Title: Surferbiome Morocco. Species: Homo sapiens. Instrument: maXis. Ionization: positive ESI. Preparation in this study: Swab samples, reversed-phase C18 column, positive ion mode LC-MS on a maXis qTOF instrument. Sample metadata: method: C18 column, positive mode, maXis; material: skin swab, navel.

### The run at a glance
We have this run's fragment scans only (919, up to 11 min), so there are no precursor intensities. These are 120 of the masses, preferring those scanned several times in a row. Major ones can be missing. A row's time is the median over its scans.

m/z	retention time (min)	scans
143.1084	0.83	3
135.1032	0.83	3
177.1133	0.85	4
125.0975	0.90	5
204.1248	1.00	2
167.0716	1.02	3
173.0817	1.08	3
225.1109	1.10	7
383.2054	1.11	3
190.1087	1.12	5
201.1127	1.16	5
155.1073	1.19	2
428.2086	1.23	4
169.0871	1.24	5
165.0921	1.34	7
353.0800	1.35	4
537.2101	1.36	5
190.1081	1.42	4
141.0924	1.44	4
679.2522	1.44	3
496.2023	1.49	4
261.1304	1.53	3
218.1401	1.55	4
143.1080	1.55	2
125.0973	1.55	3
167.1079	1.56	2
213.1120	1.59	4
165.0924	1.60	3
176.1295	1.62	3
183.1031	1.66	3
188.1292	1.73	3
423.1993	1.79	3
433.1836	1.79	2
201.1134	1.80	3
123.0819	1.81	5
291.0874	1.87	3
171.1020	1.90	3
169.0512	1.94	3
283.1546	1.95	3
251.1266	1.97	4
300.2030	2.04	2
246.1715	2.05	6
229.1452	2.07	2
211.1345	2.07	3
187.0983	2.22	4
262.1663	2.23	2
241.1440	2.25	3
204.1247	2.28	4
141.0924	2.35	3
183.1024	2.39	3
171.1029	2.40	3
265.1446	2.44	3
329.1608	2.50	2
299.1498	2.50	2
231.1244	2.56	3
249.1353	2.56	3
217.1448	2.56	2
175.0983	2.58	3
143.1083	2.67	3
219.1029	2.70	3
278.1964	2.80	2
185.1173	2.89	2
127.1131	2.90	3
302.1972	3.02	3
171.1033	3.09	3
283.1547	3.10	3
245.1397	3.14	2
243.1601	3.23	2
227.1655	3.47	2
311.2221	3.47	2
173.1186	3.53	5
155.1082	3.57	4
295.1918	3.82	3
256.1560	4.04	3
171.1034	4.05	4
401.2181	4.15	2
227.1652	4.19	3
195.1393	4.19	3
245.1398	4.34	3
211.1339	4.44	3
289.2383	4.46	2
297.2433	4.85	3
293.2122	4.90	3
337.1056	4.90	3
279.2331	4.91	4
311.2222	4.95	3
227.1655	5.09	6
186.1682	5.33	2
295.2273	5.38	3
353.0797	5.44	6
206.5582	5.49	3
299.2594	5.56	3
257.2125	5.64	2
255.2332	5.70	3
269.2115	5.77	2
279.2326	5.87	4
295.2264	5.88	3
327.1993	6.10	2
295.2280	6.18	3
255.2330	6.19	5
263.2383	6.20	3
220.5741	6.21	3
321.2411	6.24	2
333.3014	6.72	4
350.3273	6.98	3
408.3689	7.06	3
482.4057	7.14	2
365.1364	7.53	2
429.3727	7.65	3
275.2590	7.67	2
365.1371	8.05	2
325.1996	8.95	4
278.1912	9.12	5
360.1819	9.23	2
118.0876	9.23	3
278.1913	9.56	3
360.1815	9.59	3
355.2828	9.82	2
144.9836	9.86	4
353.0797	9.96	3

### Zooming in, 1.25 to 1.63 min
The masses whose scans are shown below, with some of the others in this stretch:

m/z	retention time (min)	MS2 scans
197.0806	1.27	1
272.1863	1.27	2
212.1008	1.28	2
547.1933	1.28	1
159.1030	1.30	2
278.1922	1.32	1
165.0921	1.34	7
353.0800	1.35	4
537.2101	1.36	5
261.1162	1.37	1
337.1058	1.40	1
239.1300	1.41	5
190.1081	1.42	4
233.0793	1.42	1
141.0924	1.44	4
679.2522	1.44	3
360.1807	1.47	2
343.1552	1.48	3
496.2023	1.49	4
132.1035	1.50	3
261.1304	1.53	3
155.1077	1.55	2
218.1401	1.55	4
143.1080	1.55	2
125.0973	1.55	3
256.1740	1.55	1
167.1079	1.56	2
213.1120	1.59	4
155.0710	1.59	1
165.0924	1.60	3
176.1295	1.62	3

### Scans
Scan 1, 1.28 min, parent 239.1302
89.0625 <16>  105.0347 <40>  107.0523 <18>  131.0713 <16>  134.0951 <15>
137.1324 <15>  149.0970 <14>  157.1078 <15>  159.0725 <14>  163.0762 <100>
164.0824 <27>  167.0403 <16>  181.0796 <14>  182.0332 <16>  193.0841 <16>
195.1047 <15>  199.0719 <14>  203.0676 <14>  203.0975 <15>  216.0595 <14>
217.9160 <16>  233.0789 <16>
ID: Best ion formula, uncertain: C13H19O4+.

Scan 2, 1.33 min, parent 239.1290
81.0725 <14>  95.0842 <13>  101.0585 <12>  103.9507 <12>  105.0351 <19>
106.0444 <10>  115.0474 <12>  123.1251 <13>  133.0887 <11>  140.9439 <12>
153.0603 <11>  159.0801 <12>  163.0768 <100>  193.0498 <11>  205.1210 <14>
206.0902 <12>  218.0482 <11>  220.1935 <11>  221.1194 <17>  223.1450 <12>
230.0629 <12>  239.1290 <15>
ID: Best ion formula, uncertain: C13H19O4+.

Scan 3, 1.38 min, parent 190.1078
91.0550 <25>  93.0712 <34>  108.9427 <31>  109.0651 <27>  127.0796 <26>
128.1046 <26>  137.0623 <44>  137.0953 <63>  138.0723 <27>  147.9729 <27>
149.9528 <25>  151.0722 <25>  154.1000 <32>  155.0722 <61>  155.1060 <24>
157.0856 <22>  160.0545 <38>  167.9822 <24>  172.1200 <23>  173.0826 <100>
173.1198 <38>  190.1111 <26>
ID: Best ion formula, uncertain: C8H16NO4+. Some main peaks are unassigned, so the spectrum may be mixed.

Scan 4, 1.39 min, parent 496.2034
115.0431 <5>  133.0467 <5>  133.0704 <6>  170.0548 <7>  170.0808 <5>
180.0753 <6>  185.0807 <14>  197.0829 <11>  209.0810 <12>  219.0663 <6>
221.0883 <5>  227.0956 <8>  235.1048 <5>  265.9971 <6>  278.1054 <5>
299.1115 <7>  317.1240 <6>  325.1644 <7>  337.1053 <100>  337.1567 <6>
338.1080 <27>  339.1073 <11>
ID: Best ion formula, uncertain: C20H34NO13+. This scan alone may not settle the call. Estimated probability 0.79.
Assigned peaks: 325.1644: C17H25O6+ (C3H9NO7 lost) | 317.1240: C14H21O8+ (C6H13NO5 lost) | 219.0663: C12H11O4+ | 209.0810: C11H13O4+ | 197.0829: C10H13O4+ | 185.0807: C9H13O4+

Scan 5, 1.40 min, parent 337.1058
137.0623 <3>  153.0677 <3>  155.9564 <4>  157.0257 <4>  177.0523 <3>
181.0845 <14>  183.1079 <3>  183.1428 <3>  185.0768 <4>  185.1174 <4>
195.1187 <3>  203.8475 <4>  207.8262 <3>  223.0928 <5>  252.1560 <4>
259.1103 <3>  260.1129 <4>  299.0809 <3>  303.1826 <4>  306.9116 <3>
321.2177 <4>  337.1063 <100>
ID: The ion is C18H18NaO5+. This ion alone may not settle the call.

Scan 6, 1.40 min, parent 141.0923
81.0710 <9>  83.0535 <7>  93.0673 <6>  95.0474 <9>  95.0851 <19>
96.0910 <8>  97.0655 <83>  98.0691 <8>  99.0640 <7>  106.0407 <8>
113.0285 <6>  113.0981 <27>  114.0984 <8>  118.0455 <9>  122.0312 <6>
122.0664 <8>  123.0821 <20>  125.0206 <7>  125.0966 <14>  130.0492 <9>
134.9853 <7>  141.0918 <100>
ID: C8H13O2+; most likely C8H12O2 as [M+H]+. No structure assigned. This scan alone may not settle the call. Estimated probability 0.75.
Assigned peaks: 141.0918: precursor | 123.0821: C8H11O+ (H2O lost) | 113.0981: C7H13O+ (CO lost) | 97.0655: C6H9O+ (C2H4O lost) | 95.0851: C7H11+ (CH2O2 lost) | 81.0710: C6H9+ (C2H4O2 lost)

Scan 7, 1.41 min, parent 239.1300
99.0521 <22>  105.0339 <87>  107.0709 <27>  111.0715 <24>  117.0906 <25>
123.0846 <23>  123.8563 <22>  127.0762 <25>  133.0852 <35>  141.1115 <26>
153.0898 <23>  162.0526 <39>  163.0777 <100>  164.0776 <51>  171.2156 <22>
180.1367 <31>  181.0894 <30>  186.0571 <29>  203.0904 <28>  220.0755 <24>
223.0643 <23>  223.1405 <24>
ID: The ion is C13H19O4+. This scan alone may not settle the call.

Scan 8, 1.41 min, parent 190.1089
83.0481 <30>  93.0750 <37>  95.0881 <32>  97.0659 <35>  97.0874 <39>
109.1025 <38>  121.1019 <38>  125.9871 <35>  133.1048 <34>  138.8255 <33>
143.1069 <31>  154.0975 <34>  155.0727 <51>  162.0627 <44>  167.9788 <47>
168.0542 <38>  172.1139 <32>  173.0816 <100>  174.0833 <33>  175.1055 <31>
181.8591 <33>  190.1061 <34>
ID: Best ion formula, uncertain: C8H16NO4+. Some main peaks are unassigned, so the spectrum may be mixed.

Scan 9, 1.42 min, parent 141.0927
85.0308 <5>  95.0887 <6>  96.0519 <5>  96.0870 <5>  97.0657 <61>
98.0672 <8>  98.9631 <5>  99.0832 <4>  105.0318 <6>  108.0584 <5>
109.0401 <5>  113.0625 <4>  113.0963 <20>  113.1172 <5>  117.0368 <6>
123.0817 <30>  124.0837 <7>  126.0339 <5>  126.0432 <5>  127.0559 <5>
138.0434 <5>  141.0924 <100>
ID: C8H13O2+; most likely C8H12O2 as [M+H]+. No structure assigned. This scan alone may not settle the call. Estimated probability 0.75.
Assigned peaks: 141.0924: precursor | 123.0817: C8H11O+ (H2O lost) | 113.0963: C7H13O+ (CO lost) | 97.0657: C6H9O+ (C2H4O lost) | 85.0308: C4H5O2+ (C4H8 lost)

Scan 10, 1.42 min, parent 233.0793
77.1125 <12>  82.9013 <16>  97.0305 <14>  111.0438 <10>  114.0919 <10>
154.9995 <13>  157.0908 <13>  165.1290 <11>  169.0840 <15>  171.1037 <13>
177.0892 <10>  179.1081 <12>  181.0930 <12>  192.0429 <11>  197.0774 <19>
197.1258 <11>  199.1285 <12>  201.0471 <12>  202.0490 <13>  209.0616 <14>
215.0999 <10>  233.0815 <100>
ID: Best ion formula, uncertain: C11H14NaO4+. This ion alone may not settle the call. Some main peaks are unassigned, so the spectrum may be mixed.

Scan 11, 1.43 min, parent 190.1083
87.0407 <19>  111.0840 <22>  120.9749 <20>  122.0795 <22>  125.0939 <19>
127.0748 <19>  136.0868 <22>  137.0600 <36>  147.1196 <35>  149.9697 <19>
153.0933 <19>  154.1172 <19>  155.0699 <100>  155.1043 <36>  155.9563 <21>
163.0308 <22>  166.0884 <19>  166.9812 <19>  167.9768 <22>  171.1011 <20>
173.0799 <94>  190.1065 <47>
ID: Best ion formula, uncertain: C8H16NO4+. Some main peaks are unassigned, so the spectrum may be mixed.

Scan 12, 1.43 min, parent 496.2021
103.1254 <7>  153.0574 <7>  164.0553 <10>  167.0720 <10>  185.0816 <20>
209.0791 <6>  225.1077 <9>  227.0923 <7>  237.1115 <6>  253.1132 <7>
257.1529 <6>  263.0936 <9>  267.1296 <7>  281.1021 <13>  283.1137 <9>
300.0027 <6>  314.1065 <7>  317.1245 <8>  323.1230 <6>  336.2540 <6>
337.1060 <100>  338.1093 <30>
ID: Best ion formula, uncertain: C20H34NO13+. This scan alone may not settle the call. Estimated probability 0.81.
Assigned peaks: 317.1245: C14H21O8+ (C6H13NO5 lost) | 263.0936: C14H15O5+ | 227.0923: C11H15O5+ | 185.0816: C9H13O4+ | 167.0720: C9H11O3+ | 164.0553: C5H10NO5+ | 153.0574: C8H9O3+

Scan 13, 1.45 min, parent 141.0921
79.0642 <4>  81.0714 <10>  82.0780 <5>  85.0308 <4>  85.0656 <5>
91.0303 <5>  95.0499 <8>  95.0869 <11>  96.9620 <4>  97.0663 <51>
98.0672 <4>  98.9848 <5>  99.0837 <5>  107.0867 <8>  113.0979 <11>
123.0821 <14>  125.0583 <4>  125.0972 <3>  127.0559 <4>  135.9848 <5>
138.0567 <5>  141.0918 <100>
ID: The ion is C8H13O2+. Estimated probability 0.99.
Assigned peaks: 141.0918: precursor | 123.0821: C8H11O+ (H2O lost) | 113.0979: C7H13O+ (CO lost) | 97.0663: C6H9O+ (C2H4O lost) | 95.0869: C7H11+ (CH2O2 lost) | 95.0499: C6H7O+ (C2H6O lost) | 85.0656: C5H9O+ (C3H4O lost) | 85.0308: C4H5O2+ (C4H8 lost) | 81.0714: C6H9+ (C2H4O2 lost)

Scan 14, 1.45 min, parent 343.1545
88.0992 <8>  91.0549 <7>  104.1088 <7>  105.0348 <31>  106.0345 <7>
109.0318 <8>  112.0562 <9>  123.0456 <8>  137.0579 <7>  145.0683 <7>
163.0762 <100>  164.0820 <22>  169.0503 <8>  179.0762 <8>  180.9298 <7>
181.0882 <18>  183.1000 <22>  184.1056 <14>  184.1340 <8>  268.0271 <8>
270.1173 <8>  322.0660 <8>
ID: [M+H]+ of C20H22O5; probably Di(propylene glycol) dibenzoate, CC(COCC(C)OC(=O)c1ccccc1)OC(=O)c1ccccc1 or a near isomer. Estimated probability 0.74.
Assigned peaks: 181.0882: C10H13O3+ (C10H10O2 lost) | 169.0503: C8H9O4+ (C12H14O lost) | 163.0762: C10H11O2+ (C10H12O3 lost) | 123.0456: C7H7O2+ | 105.0348: C7H5O+ | 91.0549: C7H7+
Structure candidates for C20H22O5 [M+H]+, most likely first: Di(propylene glycol) dibenzoate, CC(COCC(C)OC(=O)c1ccccc1)OC(=O)c1ccccc1, p=43% | 3-(3-benzoyloxypropoxy)propyl benzoate, O=C(OCCCOCCCOC(=O)c1ccccc1)c1ccccc1, p=6% | 2-(2-benzoyloxypropoxy)propyl benzoate, CC(COC(=O)c1ccccc1)OCC(C)OC(=O)c1ccccc1, p=6% | not listed, p=45%

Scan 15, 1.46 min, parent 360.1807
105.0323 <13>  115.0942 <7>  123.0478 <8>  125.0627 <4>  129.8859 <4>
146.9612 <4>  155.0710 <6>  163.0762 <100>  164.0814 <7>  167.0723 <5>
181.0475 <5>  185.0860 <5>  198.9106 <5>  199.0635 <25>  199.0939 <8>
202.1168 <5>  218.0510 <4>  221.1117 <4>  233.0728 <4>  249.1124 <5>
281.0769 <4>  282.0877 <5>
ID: Best ion formula, uncertain: C20H26NO5+. Estimated probability 0.57.
Assigned peaks: 249.1124: C14H17O4+ (C6H9NO lost) | 199.0635: C9H11O5+ (C11H15N lost) | 167.0723: C9H11O3+ (C11H15NO2 lost) | 163.0762: C10H11O2+ (C10H15NO3 lost) | 155.0710: C8H11O3+

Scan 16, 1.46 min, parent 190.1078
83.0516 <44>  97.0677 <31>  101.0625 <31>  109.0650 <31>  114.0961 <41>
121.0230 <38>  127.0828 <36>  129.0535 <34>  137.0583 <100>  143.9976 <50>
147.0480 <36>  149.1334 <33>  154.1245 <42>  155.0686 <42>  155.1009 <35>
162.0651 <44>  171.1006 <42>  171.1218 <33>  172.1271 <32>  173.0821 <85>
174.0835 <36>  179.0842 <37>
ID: Losses from the precursor: NH3 to 173.0821. No formula scored well. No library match.

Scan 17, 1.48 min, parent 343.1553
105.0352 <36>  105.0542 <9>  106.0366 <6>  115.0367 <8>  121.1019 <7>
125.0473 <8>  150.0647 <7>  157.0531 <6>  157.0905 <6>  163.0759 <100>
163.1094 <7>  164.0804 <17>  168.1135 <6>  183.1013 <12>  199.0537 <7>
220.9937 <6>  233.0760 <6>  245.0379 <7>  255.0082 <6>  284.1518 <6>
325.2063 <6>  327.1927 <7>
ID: Tentatively Di(propylene glycol) dibenzoate, CC(COCC(C)OC(=O)c1ccccc1)OC(=O)c1ccccc1 (C20H22O5, [M+H]+). Estimated probability 0.54.
Assigned peaks: 183.1013: C10H15O3+ (C10H8O2 lost) | 163.0759: C10H11O2+ (C10H12O3 lost) | 125.0473: C3H9O5+ | 121.1019: C9H13+ | 105.0542: C4H9O3+ | 105.0352: C7H5O+
Structure candidates for C20H22O5 [M+H]+, most likely first: Di(propylene glycol) dibenzoate, CC(COCC(C)OC(=O)c1ccccc1)OC(=O)c1ccccc1, p=54% | 2-(2-benzoyloxypropoxy)propyl benzoate, CC(COC(=O)c1ccccc1)OCC(C)OC(=O)c1ccccc1, p=7% | 3-(3-benzoyloxypropoxy)propyl benzoate, O=C(OCCCOCCCOC(=O)c1ccccc1)c1ccccc1, p=6% | not listed, p=33%

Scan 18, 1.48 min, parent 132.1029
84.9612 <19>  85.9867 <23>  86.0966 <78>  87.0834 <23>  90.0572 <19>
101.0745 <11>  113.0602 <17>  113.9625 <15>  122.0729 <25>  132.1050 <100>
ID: Losses from the precursor: CH2O2 to 86.0966. Low-mass fragments fit 90.0572 C3H8NO2+, 86.0966 C5H12N+. No formula scored well. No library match.

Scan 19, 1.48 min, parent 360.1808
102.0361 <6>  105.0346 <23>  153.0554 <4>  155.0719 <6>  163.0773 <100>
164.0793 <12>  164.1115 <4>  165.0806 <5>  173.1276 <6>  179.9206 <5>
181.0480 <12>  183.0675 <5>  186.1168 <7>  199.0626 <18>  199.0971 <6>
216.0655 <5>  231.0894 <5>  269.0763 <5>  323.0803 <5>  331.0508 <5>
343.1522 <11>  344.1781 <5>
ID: The ion is C20H26NO5+. This scan alone may not settle the call. Estimated probability 0.94.
Assigned peaks: 216.0655: C12H10NO3+ (C8H16O2 lost) | 199.0971: C10H15O4+ (C10H11NO lost) | 199.0626: C9H11O5+ (C11H15N lost) | 183.0675: C9H11O4+ (C11H15NO lost) | 163.0773: C10H11O2+ (C10H15NO3 lost) | 155.0719: C8H11O3+ | 153.0554: C8H9O3+ | 105.0346: C7H5O+ | 102.0361: C7H4N+

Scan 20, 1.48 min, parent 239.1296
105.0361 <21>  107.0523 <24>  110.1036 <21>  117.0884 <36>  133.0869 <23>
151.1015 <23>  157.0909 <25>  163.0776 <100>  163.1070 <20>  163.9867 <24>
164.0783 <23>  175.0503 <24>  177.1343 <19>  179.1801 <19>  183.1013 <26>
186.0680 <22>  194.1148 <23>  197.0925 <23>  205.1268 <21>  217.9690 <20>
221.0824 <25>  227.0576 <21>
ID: Best ion formula, uncertain: C13H19O4+. Some main peaks are unassigned, so the spectrum may be mixed.

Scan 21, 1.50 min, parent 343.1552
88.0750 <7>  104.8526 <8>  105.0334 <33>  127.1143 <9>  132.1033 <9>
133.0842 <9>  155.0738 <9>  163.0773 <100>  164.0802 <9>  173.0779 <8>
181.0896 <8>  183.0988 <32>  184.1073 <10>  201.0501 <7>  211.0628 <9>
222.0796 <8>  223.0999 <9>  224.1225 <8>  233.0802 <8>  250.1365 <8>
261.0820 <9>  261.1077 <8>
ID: [M+H]+ of C20H22O5; probably Di(propylene glycol) dibenzoate, CC(COCC(C)OC(=O)c1ccccc1)OC(=O)c1ccccc1 or a near isomer. Estimated probability 0.74.
Assigned peaks: 223.0999: C12H15O4+ (C8H8O lost) | 211.0628: C10H11O5+ (C10H12 lost) | 163.0773: C10H11O2+ (C10H12O3 lost) | 127.1143: C8H15O+ | 105.0334: C7H5O+
Structure candidates for C20H22O5 [M+H]+, most likely first: Di(propylene glycol) dibenzoate, CC(COCC(C)OC(=O)c1ccccc1)OC(=O)c1ccccc1, p=43% | 2-(2-benzoyloxypropoxy)propyl benzoate, CC(COC(=O)c1ccccc1)OCC(C)OC(=O)c1ccccc1, p=6% | 3-(3-benzoyloxypropoxy)propyl benzoate, O=C(OCCCOCCCOC(=O)c1ccccc1)c1ccccc1, p=5% | not listed, p=46%

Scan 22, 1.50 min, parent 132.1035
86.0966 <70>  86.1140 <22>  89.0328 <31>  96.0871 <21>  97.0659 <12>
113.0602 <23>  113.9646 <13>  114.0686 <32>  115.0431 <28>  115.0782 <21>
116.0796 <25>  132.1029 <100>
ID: C6H14NO2+; most likely C6H13NO2 as [M+H]+. No structure assigned.

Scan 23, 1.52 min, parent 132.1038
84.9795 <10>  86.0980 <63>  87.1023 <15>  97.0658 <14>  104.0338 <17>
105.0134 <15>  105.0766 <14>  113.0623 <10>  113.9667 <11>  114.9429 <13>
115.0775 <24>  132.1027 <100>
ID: C6H14NO2+; most likely C6H13NO2 as [M+H]+. No structure assigned.

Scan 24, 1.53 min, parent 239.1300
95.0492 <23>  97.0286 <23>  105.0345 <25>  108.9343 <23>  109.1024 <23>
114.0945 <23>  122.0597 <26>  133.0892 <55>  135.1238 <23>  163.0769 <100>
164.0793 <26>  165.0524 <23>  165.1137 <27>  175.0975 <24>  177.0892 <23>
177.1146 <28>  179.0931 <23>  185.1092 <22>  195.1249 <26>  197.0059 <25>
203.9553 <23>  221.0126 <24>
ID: The ion is C13H19O4+. This scan alone may not settle the call. Some main peaks are unassigned, so the spectrum may be mixed.

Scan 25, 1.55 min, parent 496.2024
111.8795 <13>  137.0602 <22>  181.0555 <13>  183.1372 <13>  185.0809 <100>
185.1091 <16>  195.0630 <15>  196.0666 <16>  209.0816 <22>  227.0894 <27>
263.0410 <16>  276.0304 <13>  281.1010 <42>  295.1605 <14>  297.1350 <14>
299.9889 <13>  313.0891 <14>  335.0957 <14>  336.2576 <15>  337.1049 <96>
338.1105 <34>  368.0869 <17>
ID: Best ion formula, uncertain: C20H34NO13+. This scan alone may not settle the call. Estimated probability 0.83.
Assigned peaks: 368.0869: C12H18NO12+ (C8H16O lost) | 299.9889: C6H6NO13+ (C14H28 lost) | 297.1350: C15H21O6+ (C5H13NO7 lost) | 263.0410: C9H11O9+ | 227.0894: C18H11+ | 209.0816: C11H13O4+ | 185.0809: C9H13O4+ | 137.0602: C8H9O2+

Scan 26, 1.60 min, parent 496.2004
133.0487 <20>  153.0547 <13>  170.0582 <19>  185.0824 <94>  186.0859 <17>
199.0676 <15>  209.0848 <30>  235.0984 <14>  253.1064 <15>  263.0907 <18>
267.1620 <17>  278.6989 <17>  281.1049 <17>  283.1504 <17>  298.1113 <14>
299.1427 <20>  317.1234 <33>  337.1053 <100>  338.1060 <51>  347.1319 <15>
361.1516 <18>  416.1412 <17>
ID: Best ion formula, uncertain: C20H34NO13+. This scan alone may not settle the call. Estimated probability 0.85.
Assigned peaks: 416.1412: C14H26NO13+ (C6H8 lost) | 361.1516: C16H25O9+ (C4H9NO4 lost) | 317.1234: C14H21O8+ (C6H13NO5 lost) | 267.1620: C15H23O4+ | 235.0984: C13H15O4+ | 185.0824: C9H13O4+ | 153.0547: C8H9O3+

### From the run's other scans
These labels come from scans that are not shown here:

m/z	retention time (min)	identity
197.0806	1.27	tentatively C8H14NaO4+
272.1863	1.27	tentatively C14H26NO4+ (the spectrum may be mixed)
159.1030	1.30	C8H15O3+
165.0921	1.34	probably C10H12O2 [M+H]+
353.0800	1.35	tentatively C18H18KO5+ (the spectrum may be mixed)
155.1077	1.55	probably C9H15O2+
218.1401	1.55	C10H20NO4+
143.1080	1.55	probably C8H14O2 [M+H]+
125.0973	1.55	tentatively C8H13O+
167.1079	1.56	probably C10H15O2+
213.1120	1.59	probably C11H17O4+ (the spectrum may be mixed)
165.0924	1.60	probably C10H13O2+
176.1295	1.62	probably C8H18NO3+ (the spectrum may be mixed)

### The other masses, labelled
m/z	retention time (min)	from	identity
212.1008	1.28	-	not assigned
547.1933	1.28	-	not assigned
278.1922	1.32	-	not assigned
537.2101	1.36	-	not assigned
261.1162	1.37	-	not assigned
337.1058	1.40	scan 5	probably C18H18NaO5+
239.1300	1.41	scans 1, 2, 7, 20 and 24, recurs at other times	tentatively C13H19O4+ (perhaps background, or a peak's tail)
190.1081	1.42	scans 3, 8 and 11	tentatively C8H16NO4+ (the spectrum may be mixed)
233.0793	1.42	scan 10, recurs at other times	tentatively C11H14NaO4+ (the spectrum may be mixed) (perhaps background, or a peak's tail)
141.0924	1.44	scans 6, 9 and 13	probably C8H12O2 [M+H]+
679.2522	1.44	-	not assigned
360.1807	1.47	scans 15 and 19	tentatively C20H26NO5+
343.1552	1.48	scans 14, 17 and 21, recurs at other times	likely Di(propylene glycol) dibenzoate or an isomer, C20H22O5 [M+H]+, usually a lab contaminant (perhaps background, or a peak's tail)
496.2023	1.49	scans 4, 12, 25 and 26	tentatively C20H34NO13+
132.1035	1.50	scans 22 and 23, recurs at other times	probably C6H13NO2 [M+H]+ (perhaps background, or a peak's tail)
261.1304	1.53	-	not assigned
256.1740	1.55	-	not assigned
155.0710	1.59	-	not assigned